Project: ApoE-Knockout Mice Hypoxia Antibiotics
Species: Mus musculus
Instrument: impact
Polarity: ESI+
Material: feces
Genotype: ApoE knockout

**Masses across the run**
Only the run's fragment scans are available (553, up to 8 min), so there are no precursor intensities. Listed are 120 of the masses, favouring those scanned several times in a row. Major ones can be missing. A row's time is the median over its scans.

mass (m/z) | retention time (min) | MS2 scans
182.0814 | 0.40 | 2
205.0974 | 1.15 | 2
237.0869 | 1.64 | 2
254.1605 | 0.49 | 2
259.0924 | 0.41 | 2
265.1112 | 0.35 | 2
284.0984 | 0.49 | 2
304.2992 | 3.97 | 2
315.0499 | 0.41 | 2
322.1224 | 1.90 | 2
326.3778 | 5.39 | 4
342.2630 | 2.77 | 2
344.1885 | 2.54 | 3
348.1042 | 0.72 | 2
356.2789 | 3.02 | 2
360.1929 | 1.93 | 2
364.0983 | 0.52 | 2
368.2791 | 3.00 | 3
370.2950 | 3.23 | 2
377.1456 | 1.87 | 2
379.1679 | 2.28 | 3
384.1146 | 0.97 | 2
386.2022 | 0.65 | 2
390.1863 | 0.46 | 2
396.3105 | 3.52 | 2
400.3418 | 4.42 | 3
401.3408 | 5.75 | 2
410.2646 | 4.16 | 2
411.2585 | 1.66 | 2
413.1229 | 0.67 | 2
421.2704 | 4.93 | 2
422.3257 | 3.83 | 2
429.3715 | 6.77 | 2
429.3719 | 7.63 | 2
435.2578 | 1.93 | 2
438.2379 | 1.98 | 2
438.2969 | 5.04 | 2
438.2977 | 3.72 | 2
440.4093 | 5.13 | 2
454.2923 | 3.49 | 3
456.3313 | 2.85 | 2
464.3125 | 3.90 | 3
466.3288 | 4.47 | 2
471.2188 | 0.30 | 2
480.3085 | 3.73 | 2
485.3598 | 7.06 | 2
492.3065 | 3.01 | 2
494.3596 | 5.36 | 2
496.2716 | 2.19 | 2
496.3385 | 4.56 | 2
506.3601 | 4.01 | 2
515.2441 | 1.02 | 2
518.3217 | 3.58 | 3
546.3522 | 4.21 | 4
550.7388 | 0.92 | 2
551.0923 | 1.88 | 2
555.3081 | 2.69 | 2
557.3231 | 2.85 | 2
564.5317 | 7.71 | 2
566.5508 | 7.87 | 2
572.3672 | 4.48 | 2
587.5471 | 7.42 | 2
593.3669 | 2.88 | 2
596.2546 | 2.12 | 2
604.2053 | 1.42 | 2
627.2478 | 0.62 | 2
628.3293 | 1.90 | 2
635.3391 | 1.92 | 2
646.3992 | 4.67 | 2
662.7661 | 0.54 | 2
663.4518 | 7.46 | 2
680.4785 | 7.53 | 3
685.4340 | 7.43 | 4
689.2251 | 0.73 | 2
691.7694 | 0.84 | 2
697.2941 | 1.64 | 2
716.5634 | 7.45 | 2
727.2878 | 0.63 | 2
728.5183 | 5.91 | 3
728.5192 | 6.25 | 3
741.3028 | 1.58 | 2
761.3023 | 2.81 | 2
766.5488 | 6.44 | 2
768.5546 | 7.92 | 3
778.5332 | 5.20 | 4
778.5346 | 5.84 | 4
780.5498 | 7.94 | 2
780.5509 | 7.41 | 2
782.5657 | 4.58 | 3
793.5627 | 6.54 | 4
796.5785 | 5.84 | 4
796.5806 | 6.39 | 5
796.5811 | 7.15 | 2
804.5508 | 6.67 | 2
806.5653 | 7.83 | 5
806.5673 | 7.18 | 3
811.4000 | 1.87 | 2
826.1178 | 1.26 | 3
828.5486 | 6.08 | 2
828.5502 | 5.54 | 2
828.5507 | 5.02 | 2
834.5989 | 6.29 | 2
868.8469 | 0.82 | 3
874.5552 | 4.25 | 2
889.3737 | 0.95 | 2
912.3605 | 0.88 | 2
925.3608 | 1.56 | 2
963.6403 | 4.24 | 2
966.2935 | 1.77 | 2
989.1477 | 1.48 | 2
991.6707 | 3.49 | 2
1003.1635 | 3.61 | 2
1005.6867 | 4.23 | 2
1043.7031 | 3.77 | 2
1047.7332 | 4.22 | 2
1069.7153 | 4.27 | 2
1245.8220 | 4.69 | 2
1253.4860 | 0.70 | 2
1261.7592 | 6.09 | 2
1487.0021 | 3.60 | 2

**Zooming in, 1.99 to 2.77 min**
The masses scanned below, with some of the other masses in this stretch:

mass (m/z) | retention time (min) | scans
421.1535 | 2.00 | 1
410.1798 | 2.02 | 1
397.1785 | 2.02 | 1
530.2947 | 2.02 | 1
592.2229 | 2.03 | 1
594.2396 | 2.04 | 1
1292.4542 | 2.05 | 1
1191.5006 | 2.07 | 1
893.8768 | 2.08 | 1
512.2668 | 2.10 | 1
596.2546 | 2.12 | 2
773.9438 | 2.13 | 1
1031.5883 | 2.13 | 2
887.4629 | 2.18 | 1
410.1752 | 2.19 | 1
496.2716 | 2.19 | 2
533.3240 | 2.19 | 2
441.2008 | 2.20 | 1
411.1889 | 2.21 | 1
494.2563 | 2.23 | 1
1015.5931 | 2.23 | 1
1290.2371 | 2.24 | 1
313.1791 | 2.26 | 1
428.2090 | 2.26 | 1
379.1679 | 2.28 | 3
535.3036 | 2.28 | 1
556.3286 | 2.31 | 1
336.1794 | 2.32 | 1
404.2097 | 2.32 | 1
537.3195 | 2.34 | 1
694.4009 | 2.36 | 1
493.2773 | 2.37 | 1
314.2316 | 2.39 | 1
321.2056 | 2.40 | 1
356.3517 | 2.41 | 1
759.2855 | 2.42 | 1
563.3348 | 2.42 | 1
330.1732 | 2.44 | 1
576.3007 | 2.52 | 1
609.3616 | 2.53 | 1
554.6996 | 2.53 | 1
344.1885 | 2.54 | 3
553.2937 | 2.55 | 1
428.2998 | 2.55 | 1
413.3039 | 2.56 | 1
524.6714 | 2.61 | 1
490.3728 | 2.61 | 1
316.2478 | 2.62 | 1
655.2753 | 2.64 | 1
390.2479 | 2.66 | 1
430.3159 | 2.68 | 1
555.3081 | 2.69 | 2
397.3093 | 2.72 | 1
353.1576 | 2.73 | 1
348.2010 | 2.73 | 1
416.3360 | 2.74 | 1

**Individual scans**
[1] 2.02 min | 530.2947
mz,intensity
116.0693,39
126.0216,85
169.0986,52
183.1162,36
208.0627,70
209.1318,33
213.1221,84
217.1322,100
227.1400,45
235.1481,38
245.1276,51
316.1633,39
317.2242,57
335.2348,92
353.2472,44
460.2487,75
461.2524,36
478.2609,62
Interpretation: [M+H]+ of C27H39N5O6; a weak lead is CC(NC(=O)C(N)C(C)C)C(=O)N1CCCC1C(=O)NC(Cc1ccccc1)C(=O)N1CCCC1C(=O)O or something close to it. (p = 0.54). Class: Polypeptides.
Peak formulas, by exact mass: 460.2487 C27H32N4O3+•; 353.2472 C24H33O2+; 316.1633 C14H24N2O6+•; 245.1276 C14H17N2O2+; 235.1481 C18H19+; 209.1318 C16H17+; 208.0627 C13H8N2O+•; 183.1162 C14H15+

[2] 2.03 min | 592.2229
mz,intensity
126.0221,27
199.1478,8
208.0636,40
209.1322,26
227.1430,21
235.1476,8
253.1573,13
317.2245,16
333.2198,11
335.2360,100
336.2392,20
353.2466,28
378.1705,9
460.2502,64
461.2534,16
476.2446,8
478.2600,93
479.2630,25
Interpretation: Best ion formula, uncertain: C26H42NO10S2+. (p = 0.88). Class: Steroids and steroid derivatives. This scan alone may not settle the call.
Peak formulas, by exact mass: 460.2502 C23H40O7S+•; 378.1705 C23H24NO4+; 353.2466 C24H33O2+; 335.2360 C24H31O+; 333.2198 C24H29O+; 317.2245 C24H29+; 253.1573 C18H21O+; 235.1476 C18H19+; 227.1430 C16H19O+; 209.1322 C16H17+; 208.0636 C7H14NO4S+; 199.1478 C15H19+; 126.0221 C2H8NO3S+

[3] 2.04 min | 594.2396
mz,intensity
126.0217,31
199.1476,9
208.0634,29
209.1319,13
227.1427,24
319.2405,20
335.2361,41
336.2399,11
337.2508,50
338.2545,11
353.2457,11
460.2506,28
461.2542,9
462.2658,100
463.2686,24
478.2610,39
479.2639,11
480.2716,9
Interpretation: Best ion formula, uncertain: C26H44NO10S2+. (p = 0.64). Class: Steroids and steroid derivatives.
Peak formulas, by exact mass: 460.2506 C23H40O7S+•; 353.2457 C24H33O2+; 337.2508 C24H33O+; 335.2361 C24H31O+; 319.2405 C24H31+; 227.1427 C16H19O+; 209.1319 C16H17+; 208.0634 C7H14NO4S+; 199.1476 C15H19+; 126.0217 C2H8NO3S+

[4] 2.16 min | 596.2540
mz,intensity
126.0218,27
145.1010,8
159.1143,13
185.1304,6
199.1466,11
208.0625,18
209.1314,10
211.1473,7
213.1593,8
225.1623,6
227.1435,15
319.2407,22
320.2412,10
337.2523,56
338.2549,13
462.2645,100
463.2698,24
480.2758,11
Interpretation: [M+H]+ of C26H45NO10S2; a weak lead is 3-Sulfocholyltaurine, CC(CCC(=O)NCCS(=O)(=O)O)C1CCC2C3C(O)CC4CC(OS(=O)(=O)O)CCC4(C)C3CC(O)C12C or something close to it. (p = 0.52). Class: Steroids and steroid derivatives.
Candidates for C26H45NO10S2 [M+H]+, with the chance of each: 3-Sulfocholyltaurine, CC(CCC(=O)NCCS(=O)(=O)O)C1CCC2C3C(O)CC4CC(OS(=O)(=O)O)CCC4(C)C3CC(O)C12C, p=40%; CC(CCC(=O)NCCS(=O)(=O)O)C1CCC2C3C(OS(=O)(=O)O)CC4CC(O)CCC4(C)C3CC(O)C12C, p=13%; CC(CCC(=O)NCCS(=O)(=O)O)C1CCC2C3C(OS(=O)(=O)O)C(O)C4CC(O)CCC4(C)C3CCC12C, p=6%; something else, p=41%
Peak formulas, by exact mass: 337.2523 C24H33O+; 319.2407 C24H31+; 227.1435 C16H19O+; 225.1623 C17H21+; 211.1473 C16H19+; 209.1314 C16H17+; 208.0625 C7H14NO4S+; 145.1010 C11H13+; 126.0218 C2H8NO3S+

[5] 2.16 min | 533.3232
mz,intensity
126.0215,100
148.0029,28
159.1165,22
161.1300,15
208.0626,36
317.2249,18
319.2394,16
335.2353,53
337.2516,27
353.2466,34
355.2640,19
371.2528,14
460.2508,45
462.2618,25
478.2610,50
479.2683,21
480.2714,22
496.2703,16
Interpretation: [M+NH4]+ of C26H45NO7S; a weak lead is taurohyocholic acid, CC(CCC(=O)NCCS(=O)(=O)O)C1CCC2C3C(O)C(O)C4CC(O)CCC4(C)C3CCC12C or something close to it. (p = 0.68). Class: Steroids and steroid derivatives. This scan alone may not settle the call.
Candidates for C26H45NO7S [M+NH4]+, with the chance of each: taurohyocholic acid, CC(CCC(=O)NCCS(=O)(=O)O)C1CCC2C3C(O)C(O)C4CC(O)CCC4(C)C3CCC12C, p=28%; CC(CCC(=O)NCCS(=O)(=O)O)C1CCC2C3(O)CCC4CC(O)CCC4(C)C3CC(O)C12C, p=10%; CC(CCC(=O)NCCS(=O)(=O)O)C1CCC2(O)C3C(O)CC4CC(O)CCC4(C)C3CCC12C, p=5%; CC(CCC(=O)NCCS(=O)(=O)O)C1CCC2C3C(O)CC4CC(O)CCC4(C)C3(O)CCC12C, p=4%; something else, p=53%
Peak formulas, by exact mass: 479.2683 C26H41NO5S+•; 460.2508 C23H40O7S+•; 355.2640 C24H35O2+; 319.2394 C16H35N2O2S+; 317.2249 C16H33N2O2S+; 159.1165 C12H15+; 126.0215 C2H8NO3S+

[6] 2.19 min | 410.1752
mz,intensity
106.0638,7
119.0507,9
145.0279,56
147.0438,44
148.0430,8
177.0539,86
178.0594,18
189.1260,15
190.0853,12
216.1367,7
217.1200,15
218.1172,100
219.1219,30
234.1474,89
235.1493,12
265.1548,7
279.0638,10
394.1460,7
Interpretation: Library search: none. No formula scored well.

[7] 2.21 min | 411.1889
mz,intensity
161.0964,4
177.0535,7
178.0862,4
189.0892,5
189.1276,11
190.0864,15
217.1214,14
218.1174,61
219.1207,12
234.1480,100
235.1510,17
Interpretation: Best ion formula, uncertain: C23H27N2O5+. This scan alone may not settle the call. (p = 0.66).
Candidates for C23H26N2O5 [M+H]+, with the chance of each: COc1cc(C=CC(=O)NCCCCNC(=O)C=Cc2ccc(O)cc2)ccc1O, p=49%; something else, p=51%
Peak formulas, by exact mass: 234.1480 C14H20NO2+; 218.1174 C13H16NO2+; 217.1214 C14H17O2+; 190.0864 C11H12NO2+; 189.1276 C13H17O+; 178.0862 C10H12NO2+; 177.0535 C10H9O3+; 161.0964 C11H13O+

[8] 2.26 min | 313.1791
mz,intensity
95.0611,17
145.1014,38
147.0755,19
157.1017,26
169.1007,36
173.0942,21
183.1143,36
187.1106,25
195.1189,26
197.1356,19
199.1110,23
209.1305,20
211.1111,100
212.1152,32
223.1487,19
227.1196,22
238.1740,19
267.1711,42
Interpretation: The ion is C20H25O3+. This scan alone may not settle the call.

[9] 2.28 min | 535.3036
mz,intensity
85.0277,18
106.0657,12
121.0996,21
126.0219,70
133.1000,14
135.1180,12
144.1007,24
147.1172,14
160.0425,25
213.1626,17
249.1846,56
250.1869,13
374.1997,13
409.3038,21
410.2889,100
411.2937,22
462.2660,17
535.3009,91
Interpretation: Likely formula C25H46N2O8S ([M+H]+, ion C25H47N2O8S+). (p = 0.79).
Candidates for C25H46N2O8S [M+H]+, with the chance of each: C[N+](C)(C)CC(CC(=O)[O-])OC(=O)CCCCCCCC=CCCCCCC(=O)NCCS(=O)(=O)O (in silico), p=21%; something else, p=79%
Peak formulas, by exact mass: 535.3009 C25H47N2O8S+ precursor; 410.2889 C23H40NO5+; 409.3038 C23H41N2O4+; 374.1997 C18H32NO5S+; 249.1846 C16H25O2+; 213.1626 C16H21+; 160.0425 C6H10NO2S+; 147.1172 C11H15+; 126.0219 C2H8NO3S+; 106.0657 C7H8N+; 85.0277 C4H5O2+

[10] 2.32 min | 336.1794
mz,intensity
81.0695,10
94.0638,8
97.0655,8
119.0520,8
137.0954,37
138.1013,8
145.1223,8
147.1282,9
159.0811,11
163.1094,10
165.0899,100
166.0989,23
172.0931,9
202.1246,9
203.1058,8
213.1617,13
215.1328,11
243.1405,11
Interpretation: Best ion formula, uncertain: C18H26NO5+. (p = 0.89).
Peak formulas, by exact mass: 203.1058 C13H15O2+; 166.0989 C10H14O2+•; 165.0899 C10H13O2+; 159.0811 C11H11O+; 145.1223 C8H17O2+; 137.0954 C9H13O+; 97.0655 C6H9O+; 81.0695 C6H9+

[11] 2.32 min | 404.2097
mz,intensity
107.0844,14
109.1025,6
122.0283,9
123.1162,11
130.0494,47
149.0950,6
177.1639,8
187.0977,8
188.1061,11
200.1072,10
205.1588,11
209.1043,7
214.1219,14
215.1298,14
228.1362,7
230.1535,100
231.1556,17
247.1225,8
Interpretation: Best ion formula, uncertain: C19H34NO6S+. This scan alone may not settle the call. (p = 0.78).
Peak formulas, by exact mass: 215.1298 C14H17NO+•; 214.1219 C14H16NO+; 205.1588 C14H21O+; 200.1072 C13H14NO+; 188.1061 C12H14NO+; 177.1639 C13H21+; 149.0950 C10H13O+; 123.1162 C9H15+; 107.0844 C8H11+

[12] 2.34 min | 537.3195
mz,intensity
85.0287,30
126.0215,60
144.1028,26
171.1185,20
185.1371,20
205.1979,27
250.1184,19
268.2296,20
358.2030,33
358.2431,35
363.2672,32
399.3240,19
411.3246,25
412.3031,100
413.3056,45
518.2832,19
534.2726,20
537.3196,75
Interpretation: Likely formula C25H48N2O8S ([M+H]+, ion C25H49N2O8S+). (p = 0.88). Class: Fatty Acyls. This scan alone may not settle the call.
Candidates for C25H48N2O8S [M+H]+, with the chance of each: C[N+](C)(C)CC(CC(=O)[O-])OC(=O)CCCCCCCCCCCCCCC(=O)NCCS(=O)(=O)O (in silico), p=18%; something else, p=82%
Peak formulas, by exact mass: 537.3196 C25H49N2O8S+ precursor; 412.3031 C23H42NO5+; 363.2672 C18H39N2O3S+; 358.2431 C22H34N2S+•; 358.2030 C18H32NO4S+; 250.1184 C14H18O4+•; 126.0215 C2H8NO3S+; 85.0287 C4H5O2+

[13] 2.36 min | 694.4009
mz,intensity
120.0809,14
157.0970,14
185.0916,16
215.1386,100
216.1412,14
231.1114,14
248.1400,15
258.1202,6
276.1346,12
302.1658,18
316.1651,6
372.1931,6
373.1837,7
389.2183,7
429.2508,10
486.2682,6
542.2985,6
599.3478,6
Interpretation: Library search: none. No formula scored well. Fragments with one fitting formula: 157.0970 C7H13N2O2+, 120.0809 C8H10N+.

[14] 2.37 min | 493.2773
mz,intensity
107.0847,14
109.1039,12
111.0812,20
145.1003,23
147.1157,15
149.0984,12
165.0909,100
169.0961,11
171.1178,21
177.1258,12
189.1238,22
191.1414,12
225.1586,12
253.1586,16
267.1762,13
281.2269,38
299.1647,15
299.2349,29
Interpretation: Best ion formula, uncertain: C27H41O8+. This scan alone may not settle the call.

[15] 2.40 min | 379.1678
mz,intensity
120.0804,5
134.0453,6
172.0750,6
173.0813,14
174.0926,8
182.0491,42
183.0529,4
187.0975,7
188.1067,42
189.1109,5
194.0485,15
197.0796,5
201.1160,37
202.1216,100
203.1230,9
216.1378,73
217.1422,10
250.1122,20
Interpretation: Likely formula C19H26N2O4S ([M+H]+, ion C19H27N2O4S+). This scan alone may not settle the call. (p = 0.73).
Peak formulas, by exact mass: 250.1122 C13H18N2OS+•; 216.1378 C14H18NO+; 202.1216 C13H16NO+; 197.0796 C10H13O4+; 194.0485 C6H12NO4S+; 188.1067 C12H14NO+; 173.0813 C8H13O4+; 172.0750 C11H10NO+; 134.0453 C4H8NO4+; 120.0804 C8H10N+

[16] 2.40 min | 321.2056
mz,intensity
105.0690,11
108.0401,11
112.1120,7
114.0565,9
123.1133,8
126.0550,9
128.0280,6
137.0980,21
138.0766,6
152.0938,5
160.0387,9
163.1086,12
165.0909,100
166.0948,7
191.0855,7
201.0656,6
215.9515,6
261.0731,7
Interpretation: Tentatively 5'-Carboxy-alpha-chromanol, Cc1c(C)c2c(c(C)c1O)CCC(C)(CCCC(C)C(=O)O)O2 (C19H28O4, [M+H]+). (p = 0.51).
Candidates for C19H28O4 [M+H]+, with the chance of each: 5'-Carboxy-alpha-chromanol, Cc1c(C)c2c(c(C)c1O)CCC(C)(CCCC(C)C(=O)O)O2, p=51%; Cc1c(C)c2c(c(C)c1O)CCC(C)(CCC(=O)OC(C)C)O2, p=4%; something else, p=45%
Peak formulas, by exact mass: 165.0909 C10H13O2+; 105.0690 C8H9+

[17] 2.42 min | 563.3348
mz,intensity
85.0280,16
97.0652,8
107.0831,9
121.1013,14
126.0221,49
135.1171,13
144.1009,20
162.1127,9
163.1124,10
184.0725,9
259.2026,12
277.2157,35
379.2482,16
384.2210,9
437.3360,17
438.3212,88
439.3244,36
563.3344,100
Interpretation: Best ion formula, uncertain: C27H51N2O8S+. (p = 0.72).
Candidates for C27H50N2O8S [M+H]+, with the chance of each: C[N+](C)(C)CC(CC(=O)[O-])OC(=O)CCCCCCCC=CCCCCCCCC(=O)NCCS(=O)(=O)O (in silico), p=18%; something else, p=82%
Peak formulas, by exact mass: 563.3344 C27H51N2O8S+ precursor; 438.3212 C25H44NO5+; 437.3360 C25H45N2O4+; 384.2210 C20H34NO4S+; 379.2482 C22H35O5+; 277.2157 C18H29O2+; 259.2026 C13H27N2O3+; 163.1124 C11H15O+; 162.1127 C7H16NO3+; 144.1009 C7H14NO2+; 135.1171 C10H15+; 126.0221 C2H8NO3S+; 121.1013 C9H13+; 97.0652 C6H9O+; 85.0280 C4H5O2+

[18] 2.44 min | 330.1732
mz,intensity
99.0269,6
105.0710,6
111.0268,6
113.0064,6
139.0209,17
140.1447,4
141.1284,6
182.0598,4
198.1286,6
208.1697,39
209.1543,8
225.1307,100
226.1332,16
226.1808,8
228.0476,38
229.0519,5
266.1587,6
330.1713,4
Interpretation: Best ion formula, uncertain: C16H28NO4S+. This scan alone may not settle the call. (p = 0.75).
Peak formulas, by exact mass: 330.1713 C16H28NO4S+ precursor; 226.1808 C13H24NO2+; 225.1307 C13H21OS+; 209.1543 C13H21O2+; 208.1697 C13H22NO+; 139.0209 C7H7OS+; 113.0064 C5H5OS+; 111.0268 C6H7S+; 99.0269 C5H7S+

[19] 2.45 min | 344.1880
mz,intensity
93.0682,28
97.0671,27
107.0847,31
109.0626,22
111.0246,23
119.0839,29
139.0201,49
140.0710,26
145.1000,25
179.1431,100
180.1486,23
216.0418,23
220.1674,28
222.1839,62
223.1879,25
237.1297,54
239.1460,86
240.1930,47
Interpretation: Best ion formula, uncertain: C17H30NO4S+. This scan alone may not settle the call. (p = 0.78).
Candidates for C17H29NO4S [M+H]+, with the chance of each: CCC12CC3CC(O)(C1)CC(C(=O)NCCS(=O)(=O)CC)(C3)C2, p=15%; something else, p=85%
Peak formulas, by exact mass: 239.1460 C14H23OS+; 237.1297 C14H21OS+; 222.1839 C14H24NO+; 179.1431 C12H19O+; 140.0710 C7H10NO2+; 139.0201 C7H7OS+; 107.0847 C8H11+

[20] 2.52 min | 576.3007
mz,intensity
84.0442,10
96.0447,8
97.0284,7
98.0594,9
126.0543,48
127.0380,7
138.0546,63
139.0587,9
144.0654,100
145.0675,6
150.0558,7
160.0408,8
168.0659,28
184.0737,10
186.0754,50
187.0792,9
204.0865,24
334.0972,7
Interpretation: Best ion formula, uncertain: C27H46NO12+. (p = 0.75).
Peak formulas, by exact mass: 334.0972 C9H20NO12+; 204.0865 C8H14NO5+; 186.0754 C8H12NO4+; 168.0659 C8H10NO3+; 150.0558 C8H8NO2+; 144.0654 C6H10NO3+; 138.0546 C7H8NO2+; 127.0380 C6H7O3+; 126.0543 C6H8NO2+; 98.0594 C5H8NO+; 97.0284 C5H5O2+; 96.0447 C5H6NO+; 84.0442 C4H6NO+

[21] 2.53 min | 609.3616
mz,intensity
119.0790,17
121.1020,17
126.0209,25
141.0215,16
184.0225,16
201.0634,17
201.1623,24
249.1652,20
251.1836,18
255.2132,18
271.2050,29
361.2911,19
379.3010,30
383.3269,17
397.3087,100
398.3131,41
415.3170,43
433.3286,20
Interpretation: The ion is C33H53O10+. This scan alone may not settle the call.

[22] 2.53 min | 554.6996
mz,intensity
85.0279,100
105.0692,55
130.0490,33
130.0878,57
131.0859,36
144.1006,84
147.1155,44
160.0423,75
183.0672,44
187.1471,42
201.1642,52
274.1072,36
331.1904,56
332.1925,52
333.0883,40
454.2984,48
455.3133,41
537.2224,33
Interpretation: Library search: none. No formula scored well. Fragments with one fitting formula: 131.0859 C10H11+, 130.0490 C5H8NO3+, 105.0692 C8H9+, 85.0279 C4H5O2+.

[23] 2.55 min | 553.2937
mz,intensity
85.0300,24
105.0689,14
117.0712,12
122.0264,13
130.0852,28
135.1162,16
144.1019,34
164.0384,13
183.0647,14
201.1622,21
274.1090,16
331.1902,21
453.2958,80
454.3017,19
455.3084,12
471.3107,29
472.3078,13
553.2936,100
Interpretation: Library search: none. No formula scored well. Fragments with one fitting formula: 144.1019 C7H14NO2+, 135.1162 C10H15+, 105.0689 C8H9+.

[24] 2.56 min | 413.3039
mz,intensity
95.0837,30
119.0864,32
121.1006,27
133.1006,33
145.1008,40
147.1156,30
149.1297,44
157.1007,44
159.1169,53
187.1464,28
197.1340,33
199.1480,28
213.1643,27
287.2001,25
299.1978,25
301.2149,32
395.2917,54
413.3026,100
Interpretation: Best ion formula, uncertain: C27H41O3+.

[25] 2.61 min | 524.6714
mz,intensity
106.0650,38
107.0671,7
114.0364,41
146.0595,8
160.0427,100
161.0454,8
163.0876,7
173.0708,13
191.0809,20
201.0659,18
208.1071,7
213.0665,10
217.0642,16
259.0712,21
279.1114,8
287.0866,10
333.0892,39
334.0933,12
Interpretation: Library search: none. No formula scored well. Fragments with one fitting formula: 106.0650 C7H8N+.

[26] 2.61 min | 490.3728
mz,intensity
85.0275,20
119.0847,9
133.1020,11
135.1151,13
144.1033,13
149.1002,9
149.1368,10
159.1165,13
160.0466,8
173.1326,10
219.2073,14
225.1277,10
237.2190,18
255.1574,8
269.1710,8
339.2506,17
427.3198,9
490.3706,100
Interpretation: Best ion formula, uncertain: C26H52NO7+. This scan alone may not settle the call.

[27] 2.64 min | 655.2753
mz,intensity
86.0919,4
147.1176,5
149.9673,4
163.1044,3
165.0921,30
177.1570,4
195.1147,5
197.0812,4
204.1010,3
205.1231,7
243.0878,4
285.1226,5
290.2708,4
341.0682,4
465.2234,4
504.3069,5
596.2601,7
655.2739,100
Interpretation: Best ion formula, uncertain: C36H39N4O8+. This scan alone may not settle the call.

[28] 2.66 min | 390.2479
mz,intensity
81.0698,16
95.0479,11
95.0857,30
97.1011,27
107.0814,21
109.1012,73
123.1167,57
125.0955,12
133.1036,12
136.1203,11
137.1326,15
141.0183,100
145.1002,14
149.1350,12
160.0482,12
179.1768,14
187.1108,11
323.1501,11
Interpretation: Likely formula C19H32O7 ([M+NH4]+, ion C19H36NO7+). (p = 0.85).
Peak formulas, by exact mass: 187.1108 C13H15O+; 145.1002 C11H13+; 141.0183 C6H5O4+; 137.1326 C10H17+; 125.0955 C8H13O+; 123.1167 C9H15+; 109.1012 C8H13+; 97.1011 C7H13+; 95.0857 C7H11+; 81.0698 C6H9+

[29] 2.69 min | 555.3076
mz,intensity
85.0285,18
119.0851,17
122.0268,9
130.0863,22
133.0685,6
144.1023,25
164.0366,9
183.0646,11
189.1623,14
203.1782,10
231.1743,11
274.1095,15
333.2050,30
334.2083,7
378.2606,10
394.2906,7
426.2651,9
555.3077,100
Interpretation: Best ion formula, uncertain: C28H47N2O7S+. This scan alone may not settle the call. (p = 0.73).
Peak formulas, by exact mass: 555.3077 C28H47N2O7S+ precursor; 426.2651 C23H40NO4S+; 333.2050 C20H29O4+; 274.1095 C12H20NO4S+; 231.1743 C16H23O+; 203.1782 C15H23+; 183.0646 C9H11O4+; 144.1023 C7H14NO2+; 133.0685 C6H13OS+; 130.0863 C6H12NO2+; 122.0268 C3H8NO2S+; 119.0851 C9H11+; 85.0285 C4H5O2+

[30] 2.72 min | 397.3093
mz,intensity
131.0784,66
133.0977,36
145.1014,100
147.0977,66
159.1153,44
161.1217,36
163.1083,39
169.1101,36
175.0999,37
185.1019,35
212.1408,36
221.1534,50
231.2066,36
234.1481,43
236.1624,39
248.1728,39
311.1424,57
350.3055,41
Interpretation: Best ion formula, uncertain: C27H41O2+.

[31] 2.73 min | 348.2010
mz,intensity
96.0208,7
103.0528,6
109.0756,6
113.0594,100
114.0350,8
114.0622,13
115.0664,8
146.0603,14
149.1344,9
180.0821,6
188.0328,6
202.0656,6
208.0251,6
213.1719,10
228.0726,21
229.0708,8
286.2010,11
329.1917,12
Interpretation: Best ion formula, uncertain: C16H30NO7+. (p = 0.63).
Candidates for C16H26O7 [M+NH4]+, with the chance of each: Tetraethylene glycol dimethacrylate, C=C(C)C(=O)OCCOCCOCCOCCOC(=O)C(=C)C, p=43%; something else, p=57%
Peak formulas, by exact mass: 286.2010 C15H28NO4+ loss of CH2O3; 113.0594 C6H9O2+

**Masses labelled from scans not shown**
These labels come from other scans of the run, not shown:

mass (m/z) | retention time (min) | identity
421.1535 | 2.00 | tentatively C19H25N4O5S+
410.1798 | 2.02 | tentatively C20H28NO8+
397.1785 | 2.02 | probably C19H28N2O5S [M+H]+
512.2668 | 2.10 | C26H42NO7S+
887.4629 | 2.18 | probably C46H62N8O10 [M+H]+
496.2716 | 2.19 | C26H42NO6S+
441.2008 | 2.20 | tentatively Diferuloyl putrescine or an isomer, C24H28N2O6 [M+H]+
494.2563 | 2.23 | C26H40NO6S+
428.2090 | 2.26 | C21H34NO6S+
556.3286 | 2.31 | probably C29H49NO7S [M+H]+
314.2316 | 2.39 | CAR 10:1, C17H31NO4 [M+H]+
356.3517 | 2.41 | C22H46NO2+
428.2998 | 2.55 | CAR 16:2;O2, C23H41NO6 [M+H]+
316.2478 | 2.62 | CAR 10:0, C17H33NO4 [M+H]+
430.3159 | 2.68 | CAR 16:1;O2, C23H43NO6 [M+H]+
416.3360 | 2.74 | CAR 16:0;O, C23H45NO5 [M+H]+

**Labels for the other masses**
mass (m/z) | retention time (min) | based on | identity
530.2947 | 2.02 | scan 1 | tentatively CC(NC(=O)C(N)C(C)C)C(=O)N1CCCC1C(=O)NC(Cc1ccccc1)C(=O)N1CCCC1C(=O)O or an isomer, C27H39N5O6 [M+H]+
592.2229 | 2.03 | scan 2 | tentatively C26H42NO10S2+
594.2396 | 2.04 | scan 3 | tentatively C26H44NO10S2+
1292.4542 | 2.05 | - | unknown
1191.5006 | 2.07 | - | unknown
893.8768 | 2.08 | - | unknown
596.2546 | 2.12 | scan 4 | tentatively 3-Sulfocholyltaurine or an isomer, C26H45NO10S2 [M+H]+
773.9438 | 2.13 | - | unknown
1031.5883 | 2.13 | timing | probably [2M+H]+ of the molecule that gives 533.3240 (tentatively taurohyocholic acid or an isomer)
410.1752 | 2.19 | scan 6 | unknown
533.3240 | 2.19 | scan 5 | tentatively taurohyocholic acid or an isomer, C26H45NO7S [M+NH4]+
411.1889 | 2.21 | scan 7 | tentatively C23H27N2O5+
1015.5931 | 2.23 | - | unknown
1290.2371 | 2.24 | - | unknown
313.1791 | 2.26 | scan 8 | probably C20H25O3+
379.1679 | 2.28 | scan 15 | probably C19H26N2O4S [M+H]+
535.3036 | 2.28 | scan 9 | probably C25H46N2O8S [M+H]+
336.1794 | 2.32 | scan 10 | tentatively C18H26NO5+
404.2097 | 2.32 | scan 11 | tentatively C19H34NO6S+
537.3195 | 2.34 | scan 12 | probably C25H48N2O8S [M+H]+
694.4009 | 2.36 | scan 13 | unknown
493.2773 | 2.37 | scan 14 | tentatively C27H41O8+
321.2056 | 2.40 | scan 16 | tentatively 5'-Carboxy-alpha-chromanol, C19H28O4 [M+H]+
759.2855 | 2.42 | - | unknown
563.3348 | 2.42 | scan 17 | tentatively C27H51N2O8S+
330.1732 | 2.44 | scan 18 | tentatively C16H28NO4S+
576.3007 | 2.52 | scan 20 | tentatively C27H46NO12+
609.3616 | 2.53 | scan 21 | probably C33H53O10+
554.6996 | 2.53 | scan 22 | unknown
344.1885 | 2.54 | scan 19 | tentatively C17H30NO4S+
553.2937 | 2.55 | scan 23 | unknown
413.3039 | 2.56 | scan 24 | tentatively C27H41O3+
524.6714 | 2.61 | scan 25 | unknown
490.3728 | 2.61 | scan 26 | tentatively C26H52NO7+
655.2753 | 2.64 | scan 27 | tentatively C36H39N4O8+
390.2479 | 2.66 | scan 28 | probably C19H32O7 [M+NH4]+
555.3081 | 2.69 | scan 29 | tentatively C28H47N2O7S+
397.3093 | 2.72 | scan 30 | tentatively C27H41O2+
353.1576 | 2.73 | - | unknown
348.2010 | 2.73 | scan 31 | tentatively C16H30NO7+

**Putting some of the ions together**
- At 2.19 min, 2 masses probably come from one molecule, tentatively taurohyocholic acid or an isomer (C26H45NO7S): 533.3240 [M+NH4]+ and 1031.5883 [2M+H]+.